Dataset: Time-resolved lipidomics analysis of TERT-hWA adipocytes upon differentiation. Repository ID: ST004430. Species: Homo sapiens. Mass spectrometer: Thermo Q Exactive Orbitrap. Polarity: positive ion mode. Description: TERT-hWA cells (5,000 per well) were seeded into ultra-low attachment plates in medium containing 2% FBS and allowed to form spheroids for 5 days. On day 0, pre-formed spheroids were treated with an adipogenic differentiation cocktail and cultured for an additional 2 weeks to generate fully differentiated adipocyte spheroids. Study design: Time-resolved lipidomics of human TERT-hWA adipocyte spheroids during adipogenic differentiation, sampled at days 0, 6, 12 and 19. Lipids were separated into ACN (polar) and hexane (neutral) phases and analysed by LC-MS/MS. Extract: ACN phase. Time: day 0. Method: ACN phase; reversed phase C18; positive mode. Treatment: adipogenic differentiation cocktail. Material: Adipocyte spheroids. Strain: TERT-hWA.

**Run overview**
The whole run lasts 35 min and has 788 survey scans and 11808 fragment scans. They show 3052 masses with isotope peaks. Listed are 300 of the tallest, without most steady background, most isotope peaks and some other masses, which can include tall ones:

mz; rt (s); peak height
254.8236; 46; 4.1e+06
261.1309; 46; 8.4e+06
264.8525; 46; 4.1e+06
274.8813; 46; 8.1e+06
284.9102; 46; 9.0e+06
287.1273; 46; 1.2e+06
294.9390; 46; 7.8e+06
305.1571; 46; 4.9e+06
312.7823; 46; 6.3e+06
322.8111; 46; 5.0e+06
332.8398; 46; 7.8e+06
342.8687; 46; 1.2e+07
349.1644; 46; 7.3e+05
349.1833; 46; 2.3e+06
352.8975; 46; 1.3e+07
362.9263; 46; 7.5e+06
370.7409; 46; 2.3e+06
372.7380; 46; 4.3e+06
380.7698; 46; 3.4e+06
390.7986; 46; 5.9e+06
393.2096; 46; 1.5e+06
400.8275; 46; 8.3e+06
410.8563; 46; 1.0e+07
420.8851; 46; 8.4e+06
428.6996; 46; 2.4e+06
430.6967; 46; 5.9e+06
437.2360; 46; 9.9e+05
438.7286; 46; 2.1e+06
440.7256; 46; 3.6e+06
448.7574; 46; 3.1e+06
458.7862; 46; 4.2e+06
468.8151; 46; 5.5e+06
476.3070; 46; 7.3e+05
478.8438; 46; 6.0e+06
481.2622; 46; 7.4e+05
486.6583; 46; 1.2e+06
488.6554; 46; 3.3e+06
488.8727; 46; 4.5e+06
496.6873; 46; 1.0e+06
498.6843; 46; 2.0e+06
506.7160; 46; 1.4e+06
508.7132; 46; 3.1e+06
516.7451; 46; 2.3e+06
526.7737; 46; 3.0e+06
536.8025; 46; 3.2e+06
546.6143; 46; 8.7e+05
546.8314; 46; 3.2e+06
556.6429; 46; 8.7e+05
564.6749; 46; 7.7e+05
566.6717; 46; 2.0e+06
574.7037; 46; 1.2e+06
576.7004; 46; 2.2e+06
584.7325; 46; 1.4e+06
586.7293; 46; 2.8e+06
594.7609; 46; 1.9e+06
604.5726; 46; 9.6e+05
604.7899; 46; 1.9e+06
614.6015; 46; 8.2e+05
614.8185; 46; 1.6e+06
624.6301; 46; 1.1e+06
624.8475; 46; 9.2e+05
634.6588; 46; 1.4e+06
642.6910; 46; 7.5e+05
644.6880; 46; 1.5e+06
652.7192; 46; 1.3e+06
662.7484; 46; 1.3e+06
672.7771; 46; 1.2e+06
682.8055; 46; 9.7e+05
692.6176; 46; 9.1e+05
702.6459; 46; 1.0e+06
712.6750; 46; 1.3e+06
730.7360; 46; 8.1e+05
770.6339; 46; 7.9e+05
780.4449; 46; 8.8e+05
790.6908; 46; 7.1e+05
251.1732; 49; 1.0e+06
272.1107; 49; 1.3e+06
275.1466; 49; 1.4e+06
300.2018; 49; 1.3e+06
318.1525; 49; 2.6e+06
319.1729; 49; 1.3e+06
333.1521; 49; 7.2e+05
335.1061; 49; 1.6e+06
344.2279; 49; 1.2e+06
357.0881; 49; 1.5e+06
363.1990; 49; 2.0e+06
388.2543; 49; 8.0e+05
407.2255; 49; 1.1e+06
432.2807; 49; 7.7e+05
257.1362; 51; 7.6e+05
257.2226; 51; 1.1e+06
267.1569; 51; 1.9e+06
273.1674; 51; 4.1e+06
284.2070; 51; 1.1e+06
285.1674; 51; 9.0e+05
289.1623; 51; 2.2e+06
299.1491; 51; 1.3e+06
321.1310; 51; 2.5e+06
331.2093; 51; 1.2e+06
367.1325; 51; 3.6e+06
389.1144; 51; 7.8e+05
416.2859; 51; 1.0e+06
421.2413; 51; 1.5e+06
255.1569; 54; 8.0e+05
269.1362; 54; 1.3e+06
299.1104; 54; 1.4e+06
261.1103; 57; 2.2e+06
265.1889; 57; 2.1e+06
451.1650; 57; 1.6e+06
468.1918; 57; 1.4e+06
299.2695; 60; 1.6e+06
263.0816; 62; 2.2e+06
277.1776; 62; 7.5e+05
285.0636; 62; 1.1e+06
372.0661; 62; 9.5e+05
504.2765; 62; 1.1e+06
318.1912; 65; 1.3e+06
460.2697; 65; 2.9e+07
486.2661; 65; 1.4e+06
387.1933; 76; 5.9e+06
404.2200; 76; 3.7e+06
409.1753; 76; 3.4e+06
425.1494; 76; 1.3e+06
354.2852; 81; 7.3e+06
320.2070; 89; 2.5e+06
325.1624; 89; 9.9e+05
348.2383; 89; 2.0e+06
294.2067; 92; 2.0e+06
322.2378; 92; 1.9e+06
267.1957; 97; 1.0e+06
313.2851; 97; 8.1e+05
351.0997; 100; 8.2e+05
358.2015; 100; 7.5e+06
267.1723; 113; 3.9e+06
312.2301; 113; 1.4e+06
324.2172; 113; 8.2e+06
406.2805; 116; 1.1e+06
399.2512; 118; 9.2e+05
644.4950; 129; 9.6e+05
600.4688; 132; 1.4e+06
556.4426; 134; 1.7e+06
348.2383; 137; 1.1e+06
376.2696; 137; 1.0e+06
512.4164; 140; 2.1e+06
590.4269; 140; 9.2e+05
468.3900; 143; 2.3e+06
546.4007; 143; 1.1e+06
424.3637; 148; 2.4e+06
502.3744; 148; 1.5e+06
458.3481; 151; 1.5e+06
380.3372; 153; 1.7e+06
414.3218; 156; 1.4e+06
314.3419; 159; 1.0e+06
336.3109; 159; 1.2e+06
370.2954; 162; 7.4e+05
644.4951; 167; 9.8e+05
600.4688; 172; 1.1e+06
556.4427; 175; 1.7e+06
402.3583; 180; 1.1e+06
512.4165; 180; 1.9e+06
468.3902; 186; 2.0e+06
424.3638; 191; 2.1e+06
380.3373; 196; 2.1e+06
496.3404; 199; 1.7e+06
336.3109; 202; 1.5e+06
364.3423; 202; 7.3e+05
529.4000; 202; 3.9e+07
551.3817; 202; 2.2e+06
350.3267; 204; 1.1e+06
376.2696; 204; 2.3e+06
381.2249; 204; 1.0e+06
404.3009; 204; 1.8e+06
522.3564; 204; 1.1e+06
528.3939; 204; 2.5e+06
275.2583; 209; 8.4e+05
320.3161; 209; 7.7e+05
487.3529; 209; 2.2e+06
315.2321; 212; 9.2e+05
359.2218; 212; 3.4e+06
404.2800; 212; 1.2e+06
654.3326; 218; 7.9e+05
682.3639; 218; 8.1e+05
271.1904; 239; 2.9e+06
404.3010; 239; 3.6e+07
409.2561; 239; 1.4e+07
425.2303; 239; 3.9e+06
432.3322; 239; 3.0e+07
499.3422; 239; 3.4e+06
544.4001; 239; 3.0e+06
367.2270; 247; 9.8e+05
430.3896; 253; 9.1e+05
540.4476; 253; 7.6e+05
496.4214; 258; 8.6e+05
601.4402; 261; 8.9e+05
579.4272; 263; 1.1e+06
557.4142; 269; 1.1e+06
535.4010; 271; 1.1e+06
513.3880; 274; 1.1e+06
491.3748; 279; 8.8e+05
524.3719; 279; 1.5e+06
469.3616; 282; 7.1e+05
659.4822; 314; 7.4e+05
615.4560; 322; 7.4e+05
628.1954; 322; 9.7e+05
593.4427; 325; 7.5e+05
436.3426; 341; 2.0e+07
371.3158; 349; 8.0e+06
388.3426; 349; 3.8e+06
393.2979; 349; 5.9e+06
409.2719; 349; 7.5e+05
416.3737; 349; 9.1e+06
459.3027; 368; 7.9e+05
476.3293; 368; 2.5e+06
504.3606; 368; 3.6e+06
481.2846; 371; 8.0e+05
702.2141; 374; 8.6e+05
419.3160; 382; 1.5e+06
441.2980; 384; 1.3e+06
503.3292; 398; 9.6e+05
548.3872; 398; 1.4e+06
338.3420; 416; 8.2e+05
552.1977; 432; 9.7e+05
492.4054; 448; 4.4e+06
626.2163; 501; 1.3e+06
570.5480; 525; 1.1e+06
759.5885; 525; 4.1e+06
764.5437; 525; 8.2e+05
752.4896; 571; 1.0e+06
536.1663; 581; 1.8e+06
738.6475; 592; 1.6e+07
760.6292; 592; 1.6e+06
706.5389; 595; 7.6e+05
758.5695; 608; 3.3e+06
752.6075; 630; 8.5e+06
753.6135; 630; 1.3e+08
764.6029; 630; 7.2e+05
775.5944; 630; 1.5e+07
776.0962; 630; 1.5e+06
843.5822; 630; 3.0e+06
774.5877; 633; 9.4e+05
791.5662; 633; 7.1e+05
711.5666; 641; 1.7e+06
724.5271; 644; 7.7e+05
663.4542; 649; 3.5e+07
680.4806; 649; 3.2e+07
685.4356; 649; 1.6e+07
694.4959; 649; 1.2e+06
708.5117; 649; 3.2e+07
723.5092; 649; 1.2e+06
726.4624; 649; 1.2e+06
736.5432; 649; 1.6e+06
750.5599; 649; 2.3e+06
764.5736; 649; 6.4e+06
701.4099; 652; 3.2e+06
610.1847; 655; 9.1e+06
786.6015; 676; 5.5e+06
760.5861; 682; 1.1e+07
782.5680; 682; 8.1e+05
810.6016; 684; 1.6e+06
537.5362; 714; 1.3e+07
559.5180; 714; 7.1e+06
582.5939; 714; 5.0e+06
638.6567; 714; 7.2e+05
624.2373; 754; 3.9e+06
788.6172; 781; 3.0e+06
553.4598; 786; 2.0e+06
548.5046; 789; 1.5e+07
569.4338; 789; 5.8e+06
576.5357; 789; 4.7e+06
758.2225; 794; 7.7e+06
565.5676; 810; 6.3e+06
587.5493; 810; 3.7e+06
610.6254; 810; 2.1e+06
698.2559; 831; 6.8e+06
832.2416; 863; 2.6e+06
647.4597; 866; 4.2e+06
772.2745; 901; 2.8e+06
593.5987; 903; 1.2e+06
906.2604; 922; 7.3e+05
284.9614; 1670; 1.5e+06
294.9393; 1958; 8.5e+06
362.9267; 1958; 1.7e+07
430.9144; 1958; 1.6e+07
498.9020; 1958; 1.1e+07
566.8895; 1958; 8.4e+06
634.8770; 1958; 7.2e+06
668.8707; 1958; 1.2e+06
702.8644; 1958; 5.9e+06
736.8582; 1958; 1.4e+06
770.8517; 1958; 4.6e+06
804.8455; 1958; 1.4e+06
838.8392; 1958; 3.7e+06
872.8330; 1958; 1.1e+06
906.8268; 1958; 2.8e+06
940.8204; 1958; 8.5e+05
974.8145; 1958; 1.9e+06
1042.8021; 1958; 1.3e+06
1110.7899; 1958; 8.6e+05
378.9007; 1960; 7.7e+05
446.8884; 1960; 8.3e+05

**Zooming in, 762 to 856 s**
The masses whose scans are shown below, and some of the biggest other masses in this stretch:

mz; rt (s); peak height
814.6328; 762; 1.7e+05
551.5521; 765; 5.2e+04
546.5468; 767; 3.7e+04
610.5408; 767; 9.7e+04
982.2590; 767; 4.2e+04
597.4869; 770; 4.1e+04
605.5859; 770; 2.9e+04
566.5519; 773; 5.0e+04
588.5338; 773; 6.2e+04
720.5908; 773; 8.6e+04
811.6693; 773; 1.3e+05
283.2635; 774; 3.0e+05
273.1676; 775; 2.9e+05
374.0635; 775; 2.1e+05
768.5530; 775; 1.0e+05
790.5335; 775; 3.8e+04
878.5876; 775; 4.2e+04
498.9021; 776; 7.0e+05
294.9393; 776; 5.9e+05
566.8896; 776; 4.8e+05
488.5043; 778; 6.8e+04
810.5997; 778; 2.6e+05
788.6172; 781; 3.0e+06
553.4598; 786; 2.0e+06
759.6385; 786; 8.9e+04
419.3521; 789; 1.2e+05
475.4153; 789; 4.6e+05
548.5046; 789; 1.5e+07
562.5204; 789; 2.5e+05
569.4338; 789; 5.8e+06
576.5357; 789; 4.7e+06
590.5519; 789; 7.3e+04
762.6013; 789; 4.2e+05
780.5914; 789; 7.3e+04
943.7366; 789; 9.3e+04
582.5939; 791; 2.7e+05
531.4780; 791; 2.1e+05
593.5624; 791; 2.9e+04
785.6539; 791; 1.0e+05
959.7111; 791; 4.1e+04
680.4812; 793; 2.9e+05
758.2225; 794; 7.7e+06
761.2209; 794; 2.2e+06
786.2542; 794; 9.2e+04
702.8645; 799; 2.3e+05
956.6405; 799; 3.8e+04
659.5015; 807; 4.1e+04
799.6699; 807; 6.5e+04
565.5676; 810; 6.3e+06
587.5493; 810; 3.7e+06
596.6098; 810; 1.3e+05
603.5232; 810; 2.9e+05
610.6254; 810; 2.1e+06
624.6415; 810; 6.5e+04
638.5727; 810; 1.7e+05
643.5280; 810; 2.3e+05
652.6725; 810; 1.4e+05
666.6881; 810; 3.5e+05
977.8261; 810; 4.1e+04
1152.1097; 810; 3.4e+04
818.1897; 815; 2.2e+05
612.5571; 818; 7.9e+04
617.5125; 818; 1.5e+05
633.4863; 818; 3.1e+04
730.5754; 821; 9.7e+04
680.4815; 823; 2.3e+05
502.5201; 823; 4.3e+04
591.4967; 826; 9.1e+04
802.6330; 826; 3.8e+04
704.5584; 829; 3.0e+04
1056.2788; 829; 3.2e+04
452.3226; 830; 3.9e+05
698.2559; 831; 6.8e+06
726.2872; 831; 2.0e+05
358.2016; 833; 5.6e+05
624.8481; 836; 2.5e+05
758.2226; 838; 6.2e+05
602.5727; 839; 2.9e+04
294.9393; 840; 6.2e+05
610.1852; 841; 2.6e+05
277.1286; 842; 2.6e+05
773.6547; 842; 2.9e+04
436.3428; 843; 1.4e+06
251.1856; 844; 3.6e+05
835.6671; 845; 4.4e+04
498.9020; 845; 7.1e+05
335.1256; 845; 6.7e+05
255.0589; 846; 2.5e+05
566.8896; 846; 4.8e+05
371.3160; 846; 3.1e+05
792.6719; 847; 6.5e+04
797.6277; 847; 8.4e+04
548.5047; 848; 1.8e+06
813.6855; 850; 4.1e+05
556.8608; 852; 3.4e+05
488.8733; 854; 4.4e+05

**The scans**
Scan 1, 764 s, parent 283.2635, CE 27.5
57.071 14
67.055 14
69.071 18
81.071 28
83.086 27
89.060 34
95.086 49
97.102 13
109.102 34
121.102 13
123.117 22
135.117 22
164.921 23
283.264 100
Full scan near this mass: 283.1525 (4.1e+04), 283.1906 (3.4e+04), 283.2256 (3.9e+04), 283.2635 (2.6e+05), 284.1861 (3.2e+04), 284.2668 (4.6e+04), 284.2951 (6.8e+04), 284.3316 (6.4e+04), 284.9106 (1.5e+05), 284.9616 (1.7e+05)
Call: Likely formula C18H34O2 ([M+H]+, ion C18H35O2+). (p = 0.79).
Annotated peaks:
- 57.071 C4H9+
- 67.055 C5H7+
- 69.071 C5H9+
- 81.071 C6H9+
- 83.086 C6H11+
- 95.086 C7H11+ (C11H24O2 lost)
- 97.102 C7H13+ (C11H22O2 lost)
- 109.102 C8H13+ (C10H22O2 lost)
- 121.102 C9H13+
- 123.117 C9H15+ (C9H20O2 lost)
- 135.117 C10H15+
- 283.264 C18H35O2+ (precursor)

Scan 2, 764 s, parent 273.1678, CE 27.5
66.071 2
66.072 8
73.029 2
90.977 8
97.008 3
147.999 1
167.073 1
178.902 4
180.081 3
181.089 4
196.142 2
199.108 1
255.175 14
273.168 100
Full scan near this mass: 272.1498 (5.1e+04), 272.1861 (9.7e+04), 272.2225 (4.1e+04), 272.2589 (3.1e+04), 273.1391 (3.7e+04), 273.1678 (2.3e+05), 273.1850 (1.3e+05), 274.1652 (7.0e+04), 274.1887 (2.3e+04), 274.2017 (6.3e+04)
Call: Composition C12H26NaO5+; not identified further. This ion alone may not settle the call. The spectrum may be mixed.

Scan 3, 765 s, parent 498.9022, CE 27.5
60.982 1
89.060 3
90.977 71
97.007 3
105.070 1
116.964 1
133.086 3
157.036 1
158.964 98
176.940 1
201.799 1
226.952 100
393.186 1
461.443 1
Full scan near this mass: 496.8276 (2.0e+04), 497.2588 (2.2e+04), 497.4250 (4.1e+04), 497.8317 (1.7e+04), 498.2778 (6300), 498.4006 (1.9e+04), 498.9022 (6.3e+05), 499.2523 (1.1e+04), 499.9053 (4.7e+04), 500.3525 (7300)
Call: Likely salt cluster ion. (p = 0.96)

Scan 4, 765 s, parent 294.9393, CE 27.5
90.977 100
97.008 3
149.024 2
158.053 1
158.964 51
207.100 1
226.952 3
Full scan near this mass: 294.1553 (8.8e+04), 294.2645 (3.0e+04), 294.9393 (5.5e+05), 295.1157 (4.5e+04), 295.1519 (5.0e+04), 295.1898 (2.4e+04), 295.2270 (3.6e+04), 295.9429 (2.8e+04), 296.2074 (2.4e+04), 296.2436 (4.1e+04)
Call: Likely salt cluster ion. (p = 0.80)

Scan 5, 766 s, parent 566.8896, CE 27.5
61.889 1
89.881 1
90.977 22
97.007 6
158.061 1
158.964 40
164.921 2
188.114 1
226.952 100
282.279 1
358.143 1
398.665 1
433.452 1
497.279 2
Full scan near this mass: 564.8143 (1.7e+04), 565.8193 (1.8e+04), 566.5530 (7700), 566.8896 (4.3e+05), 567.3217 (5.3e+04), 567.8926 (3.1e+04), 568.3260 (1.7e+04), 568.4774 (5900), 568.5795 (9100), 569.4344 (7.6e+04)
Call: Likely salt cluster ion. (p = 0.80)

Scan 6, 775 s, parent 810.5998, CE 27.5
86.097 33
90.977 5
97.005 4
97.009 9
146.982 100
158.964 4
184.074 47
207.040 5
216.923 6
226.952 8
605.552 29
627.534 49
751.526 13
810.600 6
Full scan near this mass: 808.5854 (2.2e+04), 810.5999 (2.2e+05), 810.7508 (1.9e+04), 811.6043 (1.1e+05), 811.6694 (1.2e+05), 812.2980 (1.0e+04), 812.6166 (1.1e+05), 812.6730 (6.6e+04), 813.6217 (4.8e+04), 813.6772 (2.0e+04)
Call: Lipid PC 36:1 (C44H86NO8P, [M+Na]+); chains and positions are not fixed. This ion alone may not settle the call. (p = 0.92).
Annotated peaks:
- 86.097 C5H12N+
- 146.982 C2H5NaO4P+
- 207.040 C5H13NaO5P+
- 605.552 C39H73O4+
- 627.534 C39H72NaO4+ (C5H14NO4P lost)
- 751.526 C41H77NaO8P+ (C3H9N lost)
- 810.600 C44H86NNaO8P+ (precursor)

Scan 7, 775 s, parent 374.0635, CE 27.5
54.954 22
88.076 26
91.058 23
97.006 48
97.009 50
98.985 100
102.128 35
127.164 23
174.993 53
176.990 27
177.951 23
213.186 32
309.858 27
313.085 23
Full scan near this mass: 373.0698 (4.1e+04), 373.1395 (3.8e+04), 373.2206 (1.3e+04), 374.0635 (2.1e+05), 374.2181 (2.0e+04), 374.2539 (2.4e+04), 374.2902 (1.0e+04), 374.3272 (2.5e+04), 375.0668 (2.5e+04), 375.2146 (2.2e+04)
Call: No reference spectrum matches. Formula: undetermined. Fragments with one fitting formula: 102.128 C6H16N+, 88.076 C4H10NO+.

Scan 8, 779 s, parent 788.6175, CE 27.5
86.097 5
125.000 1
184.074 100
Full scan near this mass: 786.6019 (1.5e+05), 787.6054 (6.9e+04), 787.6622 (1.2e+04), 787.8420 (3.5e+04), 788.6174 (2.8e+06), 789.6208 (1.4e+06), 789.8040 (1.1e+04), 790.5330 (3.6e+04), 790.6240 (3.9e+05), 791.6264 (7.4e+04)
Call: Comes out with scan 6, and the two masses fit one molecule, C44H86NO8P, as [M+Na]+ there and [M+H]+ here. So this ion is probably C44H87NO8P+.
Annotated peaks:
- 86.097 C5H12N+
- 184.074 C5H15NO4P+

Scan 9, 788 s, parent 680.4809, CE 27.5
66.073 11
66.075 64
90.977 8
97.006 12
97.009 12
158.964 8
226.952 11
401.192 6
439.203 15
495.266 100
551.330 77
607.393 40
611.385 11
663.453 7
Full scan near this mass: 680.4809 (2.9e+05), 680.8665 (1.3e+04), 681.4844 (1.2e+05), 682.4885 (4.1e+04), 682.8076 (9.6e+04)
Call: Composition C42H67NO4P+; not identified further. This ion alone may not settle the call. (p = 0.97).
Annotated peaks:
- 97.006 CH6O3P+
- 439.203 C26H32O4P+
- 495.266 C30H40O4P+ (C12H27N lost)
- 551.330 C34H48O4P+ (C8H19N lost)
- 607.393 C38H56O4P+ (C4H11N lost)
- 663.453 C42H64O4P+ (NH3 lost)

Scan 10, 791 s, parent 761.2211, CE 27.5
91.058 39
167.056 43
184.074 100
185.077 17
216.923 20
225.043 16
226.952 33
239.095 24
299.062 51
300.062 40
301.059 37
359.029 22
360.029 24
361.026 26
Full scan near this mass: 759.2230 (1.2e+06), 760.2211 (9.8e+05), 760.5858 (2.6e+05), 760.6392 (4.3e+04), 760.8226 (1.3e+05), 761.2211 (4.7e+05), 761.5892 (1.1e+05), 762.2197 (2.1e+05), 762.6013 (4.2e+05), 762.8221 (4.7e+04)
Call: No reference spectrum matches. Formula: undetermined.

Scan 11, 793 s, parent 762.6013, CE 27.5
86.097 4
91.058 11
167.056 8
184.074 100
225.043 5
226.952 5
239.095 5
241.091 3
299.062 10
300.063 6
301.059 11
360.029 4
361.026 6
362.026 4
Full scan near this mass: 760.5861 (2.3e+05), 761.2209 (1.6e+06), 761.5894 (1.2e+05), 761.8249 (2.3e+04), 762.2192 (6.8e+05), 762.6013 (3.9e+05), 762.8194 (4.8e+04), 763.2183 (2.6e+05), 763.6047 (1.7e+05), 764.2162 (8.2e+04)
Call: Lipid PC 34:0 (C42H84NO8P, [M+H]+); chains and positions are not fixed. (p = 0.91).
Annotated peaks:
- 86.097 C5H12N+
- 184.074 C5H15NO4P+

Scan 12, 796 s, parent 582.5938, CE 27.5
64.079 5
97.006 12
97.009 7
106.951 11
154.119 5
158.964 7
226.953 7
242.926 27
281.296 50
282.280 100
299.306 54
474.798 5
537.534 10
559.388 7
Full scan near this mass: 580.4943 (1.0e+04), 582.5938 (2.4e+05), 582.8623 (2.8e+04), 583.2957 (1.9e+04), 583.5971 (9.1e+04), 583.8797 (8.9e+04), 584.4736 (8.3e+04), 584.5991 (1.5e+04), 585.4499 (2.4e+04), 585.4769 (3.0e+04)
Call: Composition C36H76N3O2+; not identified further. This ion alone may not settle the call. (p = 0.97).
Annotated peaks:
- 281.296 C18H37N2+
- 282.280 C18H36NO+
- 299.306 C18H39N2O+

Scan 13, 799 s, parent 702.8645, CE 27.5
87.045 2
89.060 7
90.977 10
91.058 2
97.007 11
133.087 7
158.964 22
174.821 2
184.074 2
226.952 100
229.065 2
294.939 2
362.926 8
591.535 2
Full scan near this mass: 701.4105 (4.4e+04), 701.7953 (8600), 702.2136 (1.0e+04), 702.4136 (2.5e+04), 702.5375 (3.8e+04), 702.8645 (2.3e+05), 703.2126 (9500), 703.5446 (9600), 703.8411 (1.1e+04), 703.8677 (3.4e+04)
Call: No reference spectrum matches. Formula: undetermined. Fragments with one fitting formula: 133.087 C6H13O3+, 89.060 C4H9O2+.

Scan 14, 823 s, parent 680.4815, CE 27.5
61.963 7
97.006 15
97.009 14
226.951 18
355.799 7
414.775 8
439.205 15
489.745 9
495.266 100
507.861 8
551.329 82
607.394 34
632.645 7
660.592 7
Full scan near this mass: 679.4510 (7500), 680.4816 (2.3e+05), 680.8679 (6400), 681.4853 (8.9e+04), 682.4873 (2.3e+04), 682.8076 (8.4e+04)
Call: Composition C42H67NO4P+; not identified further. This ion alone may not settle the call. (p = 0.96).
Annotated peaks:
- 97.006 CH6O3P+
- 439.205 C26H32O4P+
- 495.266 C30H40O4P+ (C12H27N lost)
- 551.329 C34H48O4P+ (C8H19N lost)
- 607.394 C38H56O4P+ (C4H11N lost)

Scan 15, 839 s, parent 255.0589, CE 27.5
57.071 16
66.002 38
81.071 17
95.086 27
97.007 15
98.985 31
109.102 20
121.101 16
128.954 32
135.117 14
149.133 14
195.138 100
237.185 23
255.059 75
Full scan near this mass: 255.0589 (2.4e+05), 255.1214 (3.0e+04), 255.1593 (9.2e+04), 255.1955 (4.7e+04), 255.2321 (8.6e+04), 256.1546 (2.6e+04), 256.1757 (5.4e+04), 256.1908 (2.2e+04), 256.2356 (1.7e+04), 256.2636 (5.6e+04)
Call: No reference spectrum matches. Formula: undetermined. The spectrum may be mixed.

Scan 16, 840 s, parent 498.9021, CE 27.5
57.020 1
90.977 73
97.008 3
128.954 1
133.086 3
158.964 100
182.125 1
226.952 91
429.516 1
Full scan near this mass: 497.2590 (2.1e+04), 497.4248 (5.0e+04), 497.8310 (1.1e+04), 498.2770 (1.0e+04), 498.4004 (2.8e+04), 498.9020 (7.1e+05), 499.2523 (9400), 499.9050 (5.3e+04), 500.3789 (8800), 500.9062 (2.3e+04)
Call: Likely salt cluster ion. (p = 0.96)

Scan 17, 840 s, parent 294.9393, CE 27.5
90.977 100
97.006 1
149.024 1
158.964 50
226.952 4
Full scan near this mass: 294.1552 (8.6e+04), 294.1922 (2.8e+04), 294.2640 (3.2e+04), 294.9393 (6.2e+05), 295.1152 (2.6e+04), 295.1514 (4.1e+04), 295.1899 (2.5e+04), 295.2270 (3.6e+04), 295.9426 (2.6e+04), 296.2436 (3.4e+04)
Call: Likely salt cluster ion. (p = 0.80)

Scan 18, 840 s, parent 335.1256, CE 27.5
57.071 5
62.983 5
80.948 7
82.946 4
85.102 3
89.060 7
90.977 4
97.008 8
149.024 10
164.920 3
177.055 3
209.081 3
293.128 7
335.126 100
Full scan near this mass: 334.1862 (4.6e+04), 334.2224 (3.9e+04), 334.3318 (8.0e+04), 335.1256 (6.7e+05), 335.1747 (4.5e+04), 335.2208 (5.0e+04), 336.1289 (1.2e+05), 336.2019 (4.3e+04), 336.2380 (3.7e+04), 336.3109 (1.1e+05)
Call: Composition C19H20NaO4+; not identified further. This ion alone may not settle the call.

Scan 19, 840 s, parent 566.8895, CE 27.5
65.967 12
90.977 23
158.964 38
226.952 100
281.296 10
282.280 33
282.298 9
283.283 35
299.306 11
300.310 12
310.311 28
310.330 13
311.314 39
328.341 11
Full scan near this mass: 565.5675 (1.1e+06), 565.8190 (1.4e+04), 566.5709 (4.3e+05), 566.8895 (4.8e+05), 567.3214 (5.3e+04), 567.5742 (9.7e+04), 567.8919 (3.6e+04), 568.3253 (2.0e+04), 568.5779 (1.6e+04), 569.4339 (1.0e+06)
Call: Likely salt cluster ion. (p = 0.82) The spectrum may be mixed.

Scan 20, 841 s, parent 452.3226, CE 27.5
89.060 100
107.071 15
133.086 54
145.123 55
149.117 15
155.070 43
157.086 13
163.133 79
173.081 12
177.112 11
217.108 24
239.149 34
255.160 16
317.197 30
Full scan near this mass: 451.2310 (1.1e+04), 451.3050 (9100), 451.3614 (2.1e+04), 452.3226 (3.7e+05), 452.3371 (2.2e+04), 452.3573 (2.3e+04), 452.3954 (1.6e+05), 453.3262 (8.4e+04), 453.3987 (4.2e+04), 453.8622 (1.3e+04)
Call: [M+NH4]+ of C22H42O8, probably Bis[2-(2-butoxyethoxy)ethyl] hexandioate, CCCCOCCOCCOC(=O)CCCCC(=O)OCCOCCOCCCC. (p = 0.72).
Candidates for C22H42O8 [M+NH4]+, with the chance of each:
- Bis[2-(2-butoxyethoxy)ethyl] hexandioate, CCCCOCCOCCOC(=O)CCCCC(=O)OCCOCCOCCCC: 0.72
- other: 0.28
Annotated peaks:
- 89.060 C4H9O2+
- 107.071 C4H11O3+
- 133.086 C6H13O3+
- 145.123 C8H17O2+ (piece *CCOCCOCCCC)
- 149.117 C7H17O3+
- 155.070 C8H11O3+
- 157.086 C8H13O3+
- 163.133 C8H19O3+ (piece *OCCOCCOCCCC)
- 173.081 C8H13O4+
- 177.112 C8H17O4+
- 217.108 C10H17O5+
- 239.149 C10H23O6+

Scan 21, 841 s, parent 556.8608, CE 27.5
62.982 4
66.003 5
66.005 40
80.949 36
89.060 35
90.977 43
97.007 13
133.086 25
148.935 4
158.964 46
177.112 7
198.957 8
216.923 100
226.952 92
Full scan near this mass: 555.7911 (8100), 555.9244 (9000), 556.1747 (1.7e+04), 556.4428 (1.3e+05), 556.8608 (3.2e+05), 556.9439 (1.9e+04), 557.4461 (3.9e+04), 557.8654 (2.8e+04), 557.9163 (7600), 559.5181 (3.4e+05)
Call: Likely inorganic or metal-containing ion. (p = 0.80)

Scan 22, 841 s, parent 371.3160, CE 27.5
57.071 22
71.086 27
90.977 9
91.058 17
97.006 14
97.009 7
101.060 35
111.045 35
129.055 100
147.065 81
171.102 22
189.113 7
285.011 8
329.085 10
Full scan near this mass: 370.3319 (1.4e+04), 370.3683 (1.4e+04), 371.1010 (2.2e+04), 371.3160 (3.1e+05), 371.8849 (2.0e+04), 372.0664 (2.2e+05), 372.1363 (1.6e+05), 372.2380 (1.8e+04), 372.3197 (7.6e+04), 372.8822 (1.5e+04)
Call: [M+H]+ of C22H42O4, probably Di(2-ethylhexyl) adipate, CCCCC(CC)COC(=O)CCCCC(=O)OCC(CC)CCCC. (p = 0.86). Likely class: Fatty Acyls.
Candidates for C22H42O4 [M+H]+, with the chance of each:
- Di(2-ethylhexyl) adipate, CCCCC(CC)COC(=O)CCCCC(=O)OCC(CC)CCCC: 0.86
- other: 0.14
Annotated peaks:
- 57.071 C4H9+ (piece *CCCC)
- 71.086 C5H11+
- 101.060 C5H9O2+
- 111.045 C6H7O2+
- 129.055 C6H9O3+
- 147.065 C6H11O4+
- 171.102 C9H15O3+
- 189.113 C9H17O4+ (C13H26 lost)

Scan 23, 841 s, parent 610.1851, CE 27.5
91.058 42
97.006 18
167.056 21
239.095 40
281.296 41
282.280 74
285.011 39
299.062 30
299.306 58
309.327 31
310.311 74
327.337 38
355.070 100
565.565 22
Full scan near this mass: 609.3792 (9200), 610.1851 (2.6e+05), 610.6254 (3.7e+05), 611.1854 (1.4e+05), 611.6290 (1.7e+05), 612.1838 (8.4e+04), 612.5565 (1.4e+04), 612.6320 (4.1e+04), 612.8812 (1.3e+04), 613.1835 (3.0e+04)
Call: Likely siloxane background ion. This scan alone may not settle the call. (p = 0.93) The spectrum may be mixed.

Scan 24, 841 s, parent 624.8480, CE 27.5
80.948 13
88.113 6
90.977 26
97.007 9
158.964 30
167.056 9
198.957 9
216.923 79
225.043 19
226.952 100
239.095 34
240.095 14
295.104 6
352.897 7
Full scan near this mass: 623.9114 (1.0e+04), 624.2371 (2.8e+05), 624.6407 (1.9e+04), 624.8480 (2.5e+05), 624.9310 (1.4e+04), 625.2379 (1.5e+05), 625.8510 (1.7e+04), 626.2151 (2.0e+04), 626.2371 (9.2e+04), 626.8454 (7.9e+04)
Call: Likely inorganic or metal-containing ion. (p = 0.80)

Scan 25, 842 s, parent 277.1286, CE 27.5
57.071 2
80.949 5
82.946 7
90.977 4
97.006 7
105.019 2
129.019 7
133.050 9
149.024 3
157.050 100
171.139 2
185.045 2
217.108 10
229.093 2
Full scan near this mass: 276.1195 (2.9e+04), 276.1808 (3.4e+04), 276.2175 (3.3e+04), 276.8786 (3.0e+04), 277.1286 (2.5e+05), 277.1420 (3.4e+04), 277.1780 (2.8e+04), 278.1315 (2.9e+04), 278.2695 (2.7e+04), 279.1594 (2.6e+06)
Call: [M+H]+ of C12H20O7, probably Triethyl citrate, CCOC(=O)CC(O)(CC(=O)OCC)C(=O)OCC. (p = 0.88). Likely class: Carboxylic acids and derivatives.
Candidates for C12H20O7 [M+H]+, with the chance of each:
- Triethyl citrate, CCOC(=O)CC(O)(CC(=O)OCC)C(=O)OCC: 0.88
- other: 0.12
Annotated peaks:
- 129.019 C5H5O4+ (C7H16O3 lost)
- 133.050 C5H9O4+ (C7H12O3 lost)
- 157.050 C7H9O4+ (C5H12O3 lost)
- 217.108 C10H17O5+ (C2H4O2 lost)

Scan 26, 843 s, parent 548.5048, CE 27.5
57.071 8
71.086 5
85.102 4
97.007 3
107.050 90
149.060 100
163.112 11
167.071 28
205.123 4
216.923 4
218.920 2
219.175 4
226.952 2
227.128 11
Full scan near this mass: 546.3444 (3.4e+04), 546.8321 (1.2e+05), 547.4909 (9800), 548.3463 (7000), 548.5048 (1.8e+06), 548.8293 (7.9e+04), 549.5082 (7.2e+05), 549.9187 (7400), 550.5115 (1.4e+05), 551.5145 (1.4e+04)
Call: [M+NH4]+ of C35H62O3; probably Irganox 1076, CCCCCCCCCCCCCCCCCCOC(=O)CCc1cc(C(C)(C)C)c(O)c(C(C)(C)C)c1 or a near isomer. (p = 0.83). Likely class: Fatty Acyls.
Annotated peaks:
- 57.071 C4H9+
- 71.086 C5H11+
- 85.102 C6H13+
- 107.050 C7H7O+
- 149.060 C9H9O2+
- 163.112 C11H15O+
- 167.071 C9H11O3+
- 205.123 C13H17O2+

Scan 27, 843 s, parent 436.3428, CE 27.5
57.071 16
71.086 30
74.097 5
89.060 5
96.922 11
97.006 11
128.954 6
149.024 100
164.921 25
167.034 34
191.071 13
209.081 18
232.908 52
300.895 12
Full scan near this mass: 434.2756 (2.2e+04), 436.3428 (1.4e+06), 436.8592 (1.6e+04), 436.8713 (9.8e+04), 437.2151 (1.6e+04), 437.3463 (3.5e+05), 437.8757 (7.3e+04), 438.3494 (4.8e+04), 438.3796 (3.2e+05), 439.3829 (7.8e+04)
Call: Tentatively Diisononyl phthalate, CC(C)CCCCCCOC(=O)c1ccccc1C(=O)OCCCCCCC(C)C or a related isomer (C26H42O4, [M+NH4]+). (p = 0.67). Likely class: Benzene and substituted derivatives.
Candidates for C26H42O4 [M+NH4]+, with the chance of each:
- Diisononyl phthalate, CC(C)CCCCCCOC(=O)c1ccccc1C(=O)OCCCCCCC(C)C: 0.27
- 3-O-pentadecyl 1-O-propyl benzene-1,3-dicarboxylate, CCCCCCCCCCCCCCCOC(=O)c1cccc(C(=O)OCCC)c1: 0.03
- Dinonyl phthalate, CCCCCCCCCOC(=O)c1ccccc1C(=O)OCCCCCCCCC: 0.03
- Octyl decyl phthalate, CCCCCCCCCCOC(=O)c1ccccc1C(=O)OCCCCCCCC: 0.03
- other: 0.64
Annotated peaks:
- 57.071 C4H9+
- 71.086 C5H11+
- 149.024 C8H5O3+
- 167.034 C8H7O4+
- 191.071 C11H11O3+
- 209.081 C11H13O4+

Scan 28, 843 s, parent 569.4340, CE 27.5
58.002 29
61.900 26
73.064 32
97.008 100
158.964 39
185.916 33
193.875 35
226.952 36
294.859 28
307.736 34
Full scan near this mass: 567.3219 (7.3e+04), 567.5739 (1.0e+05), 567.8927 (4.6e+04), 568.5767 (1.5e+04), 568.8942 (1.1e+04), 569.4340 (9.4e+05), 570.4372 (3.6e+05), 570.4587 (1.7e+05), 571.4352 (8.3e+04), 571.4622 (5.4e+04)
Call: Composition C35H62KO3+; not identified further. This ion alone may not settle the call. Much of the strong signal is not assigned to this ion.

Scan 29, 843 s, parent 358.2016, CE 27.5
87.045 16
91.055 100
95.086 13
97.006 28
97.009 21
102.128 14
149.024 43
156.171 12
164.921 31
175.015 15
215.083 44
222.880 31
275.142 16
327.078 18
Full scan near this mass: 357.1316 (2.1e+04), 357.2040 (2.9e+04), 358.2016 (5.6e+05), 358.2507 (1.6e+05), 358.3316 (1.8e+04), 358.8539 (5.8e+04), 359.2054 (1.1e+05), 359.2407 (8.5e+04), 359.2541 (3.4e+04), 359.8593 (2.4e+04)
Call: Best ion formula, uncertain: C21H28NO4+. The call may need more than this one scan. Much of the strong signal is not assigned to this ion.

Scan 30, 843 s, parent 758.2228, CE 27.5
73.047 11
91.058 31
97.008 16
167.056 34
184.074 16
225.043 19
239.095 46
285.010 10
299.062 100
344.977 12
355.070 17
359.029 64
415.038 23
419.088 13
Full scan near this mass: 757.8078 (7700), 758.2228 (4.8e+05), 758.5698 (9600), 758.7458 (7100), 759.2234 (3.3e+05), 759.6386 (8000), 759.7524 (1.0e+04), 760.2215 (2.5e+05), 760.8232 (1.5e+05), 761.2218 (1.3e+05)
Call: Likely siloxane background ion. (p = 0.95)

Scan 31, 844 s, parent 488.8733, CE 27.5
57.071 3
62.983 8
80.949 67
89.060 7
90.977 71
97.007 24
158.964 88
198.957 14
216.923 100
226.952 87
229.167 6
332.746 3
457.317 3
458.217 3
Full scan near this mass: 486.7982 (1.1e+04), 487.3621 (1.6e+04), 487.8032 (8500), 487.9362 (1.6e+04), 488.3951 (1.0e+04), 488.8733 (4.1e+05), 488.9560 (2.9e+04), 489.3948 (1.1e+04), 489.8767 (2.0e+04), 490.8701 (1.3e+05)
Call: Likely inorganic or metal-containing ion. (p = 0.80)

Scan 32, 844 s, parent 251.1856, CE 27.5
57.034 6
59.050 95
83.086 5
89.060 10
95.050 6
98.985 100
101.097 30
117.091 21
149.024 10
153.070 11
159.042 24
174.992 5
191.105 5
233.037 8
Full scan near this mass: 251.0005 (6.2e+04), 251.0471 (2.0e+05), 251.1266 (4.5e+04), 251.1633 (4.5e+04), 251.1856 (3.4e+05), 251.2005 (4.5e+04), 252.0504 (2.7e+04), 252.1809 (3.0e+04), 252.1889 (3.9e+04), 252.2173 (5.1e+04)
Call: Likely formula C12H26O5 ([M+H]+, ion C12H27O5+). (p = 0.98) Likely class: Organooxygen compounds. The spectrum may be mixed.
Candidates for C12H26O5 [M+H]+, with the chance of each:
- Tetrapropylene glycol, CC(O)COC(C)COC(C)COC(C)CO: 0.31
- 1-[2-[2-(2-hydroxypropoxy)propoxy]propoxy]propan-2-ol, CC(O)COCC(C)OCC(C)OCC(C)O: 0.06
- 3-[3-[3-(3-hydroxypropoxy)propoxy]propoxy]propan-1-ol, OCCCOCCCOCCCOCCCO: 0.05
- CC(O)COC(C)COCC(C)OCC(C)O: 0.03
- other: 0.55
Annotated peaks:
- 57.034 C3H5O+
- 59.050 C3H7O+ (C9H20O4 lost)
- 83.086 C6H11+
- 89.060 C4H9O2+ (C8H18O3 lost)
- 95.050 C6H7O+
- 101.097 C6H13O+ (C6H14O4 lost)
- 117.091 C6H13O2+ (C6H14O3 lost)

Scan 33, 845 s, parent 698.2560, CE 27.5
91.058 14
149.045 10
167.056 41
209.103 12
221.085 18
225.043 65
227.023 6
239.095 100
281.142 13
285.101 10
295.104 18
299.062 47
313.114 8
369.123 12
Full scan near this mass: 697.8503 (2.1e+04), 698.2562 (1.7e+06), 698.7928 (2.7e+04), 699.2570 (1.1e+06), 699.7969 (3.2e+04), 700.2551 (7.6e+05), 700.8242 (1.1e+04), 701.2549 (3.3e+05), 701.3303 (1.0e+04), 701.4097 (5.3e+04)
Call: Likely siloxane background ion. (p = 0.95)

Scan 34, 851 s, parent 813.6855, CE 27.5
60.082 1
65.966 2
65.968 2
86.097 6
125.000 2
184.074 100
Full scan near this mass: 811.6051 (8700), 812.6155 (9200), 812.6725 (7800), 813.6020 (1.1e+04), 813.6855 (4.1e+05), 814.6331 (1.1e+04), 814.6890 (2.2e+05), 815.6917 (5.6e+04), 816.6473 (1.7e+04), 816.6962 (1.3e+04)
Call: [M+H]+ of SM 42:2;O2, C47H93N2O6P (rule-based lipid annotation).
Annotated peaks:
- 86.097 C5H12N+
- 184.074 C5H15NO4P+

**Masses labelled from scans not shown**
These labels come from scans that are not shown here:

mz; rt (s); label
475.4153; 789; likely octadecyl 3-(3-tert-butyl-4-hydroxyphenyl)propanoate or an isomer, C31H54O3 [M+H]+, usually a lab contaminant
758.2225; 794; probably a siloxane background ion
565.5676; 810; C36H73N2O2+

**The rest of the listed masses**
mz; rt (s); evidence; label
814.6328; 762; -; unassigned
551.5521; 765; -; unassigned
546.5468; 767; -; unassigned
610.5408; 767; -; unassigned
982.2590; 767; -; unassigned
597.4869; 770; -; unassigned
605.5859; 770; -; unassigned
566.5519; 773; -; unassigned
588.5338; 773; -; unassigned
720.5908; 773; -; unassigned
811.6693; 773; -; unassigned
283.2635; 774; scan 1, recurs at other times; probably C18H34O2 [M+H]+ (perhaps background, or a peak's tail)
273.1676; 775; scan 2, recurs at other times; probably C12H26NaO5+ (the spectrum may be mixed) (perhaps background, or a peak's tail)
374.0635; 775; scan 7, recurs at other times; unassigned (perhaps background, or a peak's tail)
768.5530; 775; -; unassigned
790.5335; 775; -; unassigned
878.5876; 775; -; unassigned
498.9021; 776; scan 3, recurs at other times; probably a salt cluster ion (perhaps background, or a peak's tail)
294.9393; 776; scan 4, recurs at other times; probably a salt cluster ion (perhaps background, or a peak's tail)
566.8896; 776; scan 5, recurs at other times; probably a salt cluster ion (perhaps background, or a peak's tail)
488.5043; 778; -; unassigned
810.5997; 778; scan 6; likely PC 36:1, C44H86NO8P [M+Na]+
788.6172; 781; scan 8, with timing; probably [M+H]+ of the molecule that gives 810.5997 (likely PC 36:1)
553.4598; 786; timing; probably [M+Na]+ of the molecule that gives 569.4338 (C35H62O3)
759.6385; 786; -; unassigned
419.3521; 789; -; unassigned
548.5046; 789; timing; probably [M+NH4]+ of the molecule that gives 569.4338 (C35H62O3)
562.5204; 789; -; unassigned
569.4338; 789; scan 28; probably C35H62KO3+ (the spectrum may be mixed), which with 531.4780, 553.4598 and 548.5046 fits [M+K]+ of C35H62O3
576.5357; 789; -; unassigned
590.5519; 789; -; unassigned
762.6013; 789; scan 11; PC 34:0, C42H84NO8P [M+H]+
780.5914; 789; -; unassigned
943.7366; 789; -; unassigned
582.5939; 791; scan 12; probably C36H76N3O2+
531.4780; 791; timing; probably [M+H]+ of the molecule that gives 569.4338 (C35H62O3)
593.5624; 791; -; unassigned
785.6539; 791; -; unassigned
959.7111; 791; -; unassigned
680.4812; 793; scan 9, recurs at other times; probably C42H67NO4P+ (perhaps background, or a peak's tail)
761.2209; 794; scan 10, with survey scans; probably an isotope peak of 758.2225
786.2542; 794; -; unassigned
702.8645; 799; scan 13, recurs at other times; unassigned (perhaps background, or a peak's tail)
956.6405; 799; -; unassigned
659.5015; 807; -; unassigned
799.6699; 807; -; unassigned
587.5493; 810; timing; probably [M+Na]+ of the molecule that gives 565.5676 (C36H72N2O2)
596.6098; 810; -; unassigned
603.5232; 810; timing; probably [M+K]+ of the molecule that gives 565.5676 (C36H72N2O2)
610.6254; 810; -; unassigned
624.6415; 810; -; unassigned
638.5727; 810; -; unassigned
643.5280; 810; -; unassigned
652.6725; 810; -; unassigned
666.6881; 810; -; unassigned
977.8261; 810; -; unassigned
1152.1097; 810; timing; probably [2M+Na]+ of the molecule that gives 565.5676 (C36H72N2O2)
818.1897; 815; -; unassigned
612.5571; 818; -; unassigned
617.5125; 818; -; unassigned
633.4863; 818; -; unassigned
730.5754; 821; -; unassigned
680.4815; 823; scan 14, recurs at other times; probably C42H67NO4P+ (perhaps background, or a peak's tail)
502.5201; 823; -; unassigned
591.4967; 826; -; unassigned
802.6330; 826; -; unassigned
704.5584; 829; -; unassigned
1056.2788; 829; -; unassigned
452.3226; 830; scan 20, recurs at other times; likely Bis[2-(2-butoxyethoxy)ethyl] hexandioate, C22H42O8 [M+NH4]+, usually a lab contaminant (perhaps background, or a peak's tail)
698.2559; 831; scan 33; probably a siloxane background ion
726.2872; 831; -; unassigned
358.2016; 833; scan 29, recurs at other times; tentatively C21H28NO4+ (the spectrum may be mixed) (perhaps background, or a peak's tail)
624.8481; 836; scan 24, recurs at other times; probably an inorganic or metal-containing ion (perhaps background, or a peak's tail)
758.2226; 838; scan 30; probably a siloxane background ion
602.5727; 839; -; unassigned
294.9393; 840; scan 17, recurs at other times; probably a salt cluster ion (perhaps background, or a peak's tail)
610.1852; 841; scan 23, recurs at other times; probably a siloxane background ion (perhaps background, or a peak's tail)
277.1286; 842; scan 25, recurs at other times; likely Triethyl citrate, C12H20O7 [M+H]+, usually a lab contaminant (perhaps background, or a peak's tail)
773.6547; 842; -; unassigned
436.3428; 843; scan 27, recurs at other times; tentatively Diisononyl phthalate or an isomer, C26H42O4 [M+NH4]+, usually a lab contaminant (perhaps background, or a peak's tail)
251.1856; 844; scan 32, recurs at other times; probably C12H26O5 [M+H]+ (the spectrum may be mixed) (perhaps background, or a peak's tail)
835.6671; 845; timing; probably [M+Na]+ of the molecule that gives 813.6855 (SM 42:2;O2)
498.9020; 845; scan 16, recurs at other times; probably a salt cluster ion (perhaps background, or a peak's tail)
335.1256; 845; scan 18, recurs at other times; probably C19H20NaO4+ (perhaps background, or a peak's tail)
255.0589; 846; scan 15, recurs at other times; unassigned (perhaps background, or a peak's tail)
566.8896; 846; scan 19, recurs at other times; probably a salt cluster ion (perhaps background, or a peak's tail)
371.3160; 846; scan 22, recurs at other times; likely Di(2-ethylhexyl) adipate, C22H42O4 [M+H]+, usually a lab contaminant (perhaps background, or a peak's tail)
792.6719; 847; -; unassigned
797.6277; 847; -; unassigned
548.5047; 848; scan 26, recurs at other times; likely Irganox 1076 or an isomer, C35H62O3 [M+NH4]+, usually a lab contaminant (perhaps background, or a peak's tail)
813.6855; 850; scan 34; SM 42:2;O2, C47H93N2O6P [M+H]+
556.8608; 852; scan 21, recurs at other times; probably an inorganic or metal-containing ion (perhaps background, or a peak's tail)
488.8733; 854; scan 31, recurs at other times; probably an inorganic or metal-containing ion (perhaps background, or a peak's tail)

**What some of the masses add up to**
- At 778 s, 2 masses probably come from one molecule, likely PC 36:1 (C44H86NO8P): 810.5997 [M+Na]+ and 788.6172 [M+H]+.
- At 789 s, 4 masses probably come from one molecule, C35H62O3: 569.4338 [M+K]+, 531.4780 [M+H]+, 553.4598 [M+Na]+ and 548.5046 [M+NH4]+.
- At 810 s, 4 masses probably come from one molecule, C36H72N2O2: 565.5676 [M+H]+, 587.5493 [M+Na]+, 603.5232 [M+K]+ and 1152.1097 [2M+Na]+.
- At 850 s, 2 masses probably come from one molecule, SM 42:2;O2 (C47H93N2O6P): 813.6855 [M+H]+ and 835.6671 [M+Na]+.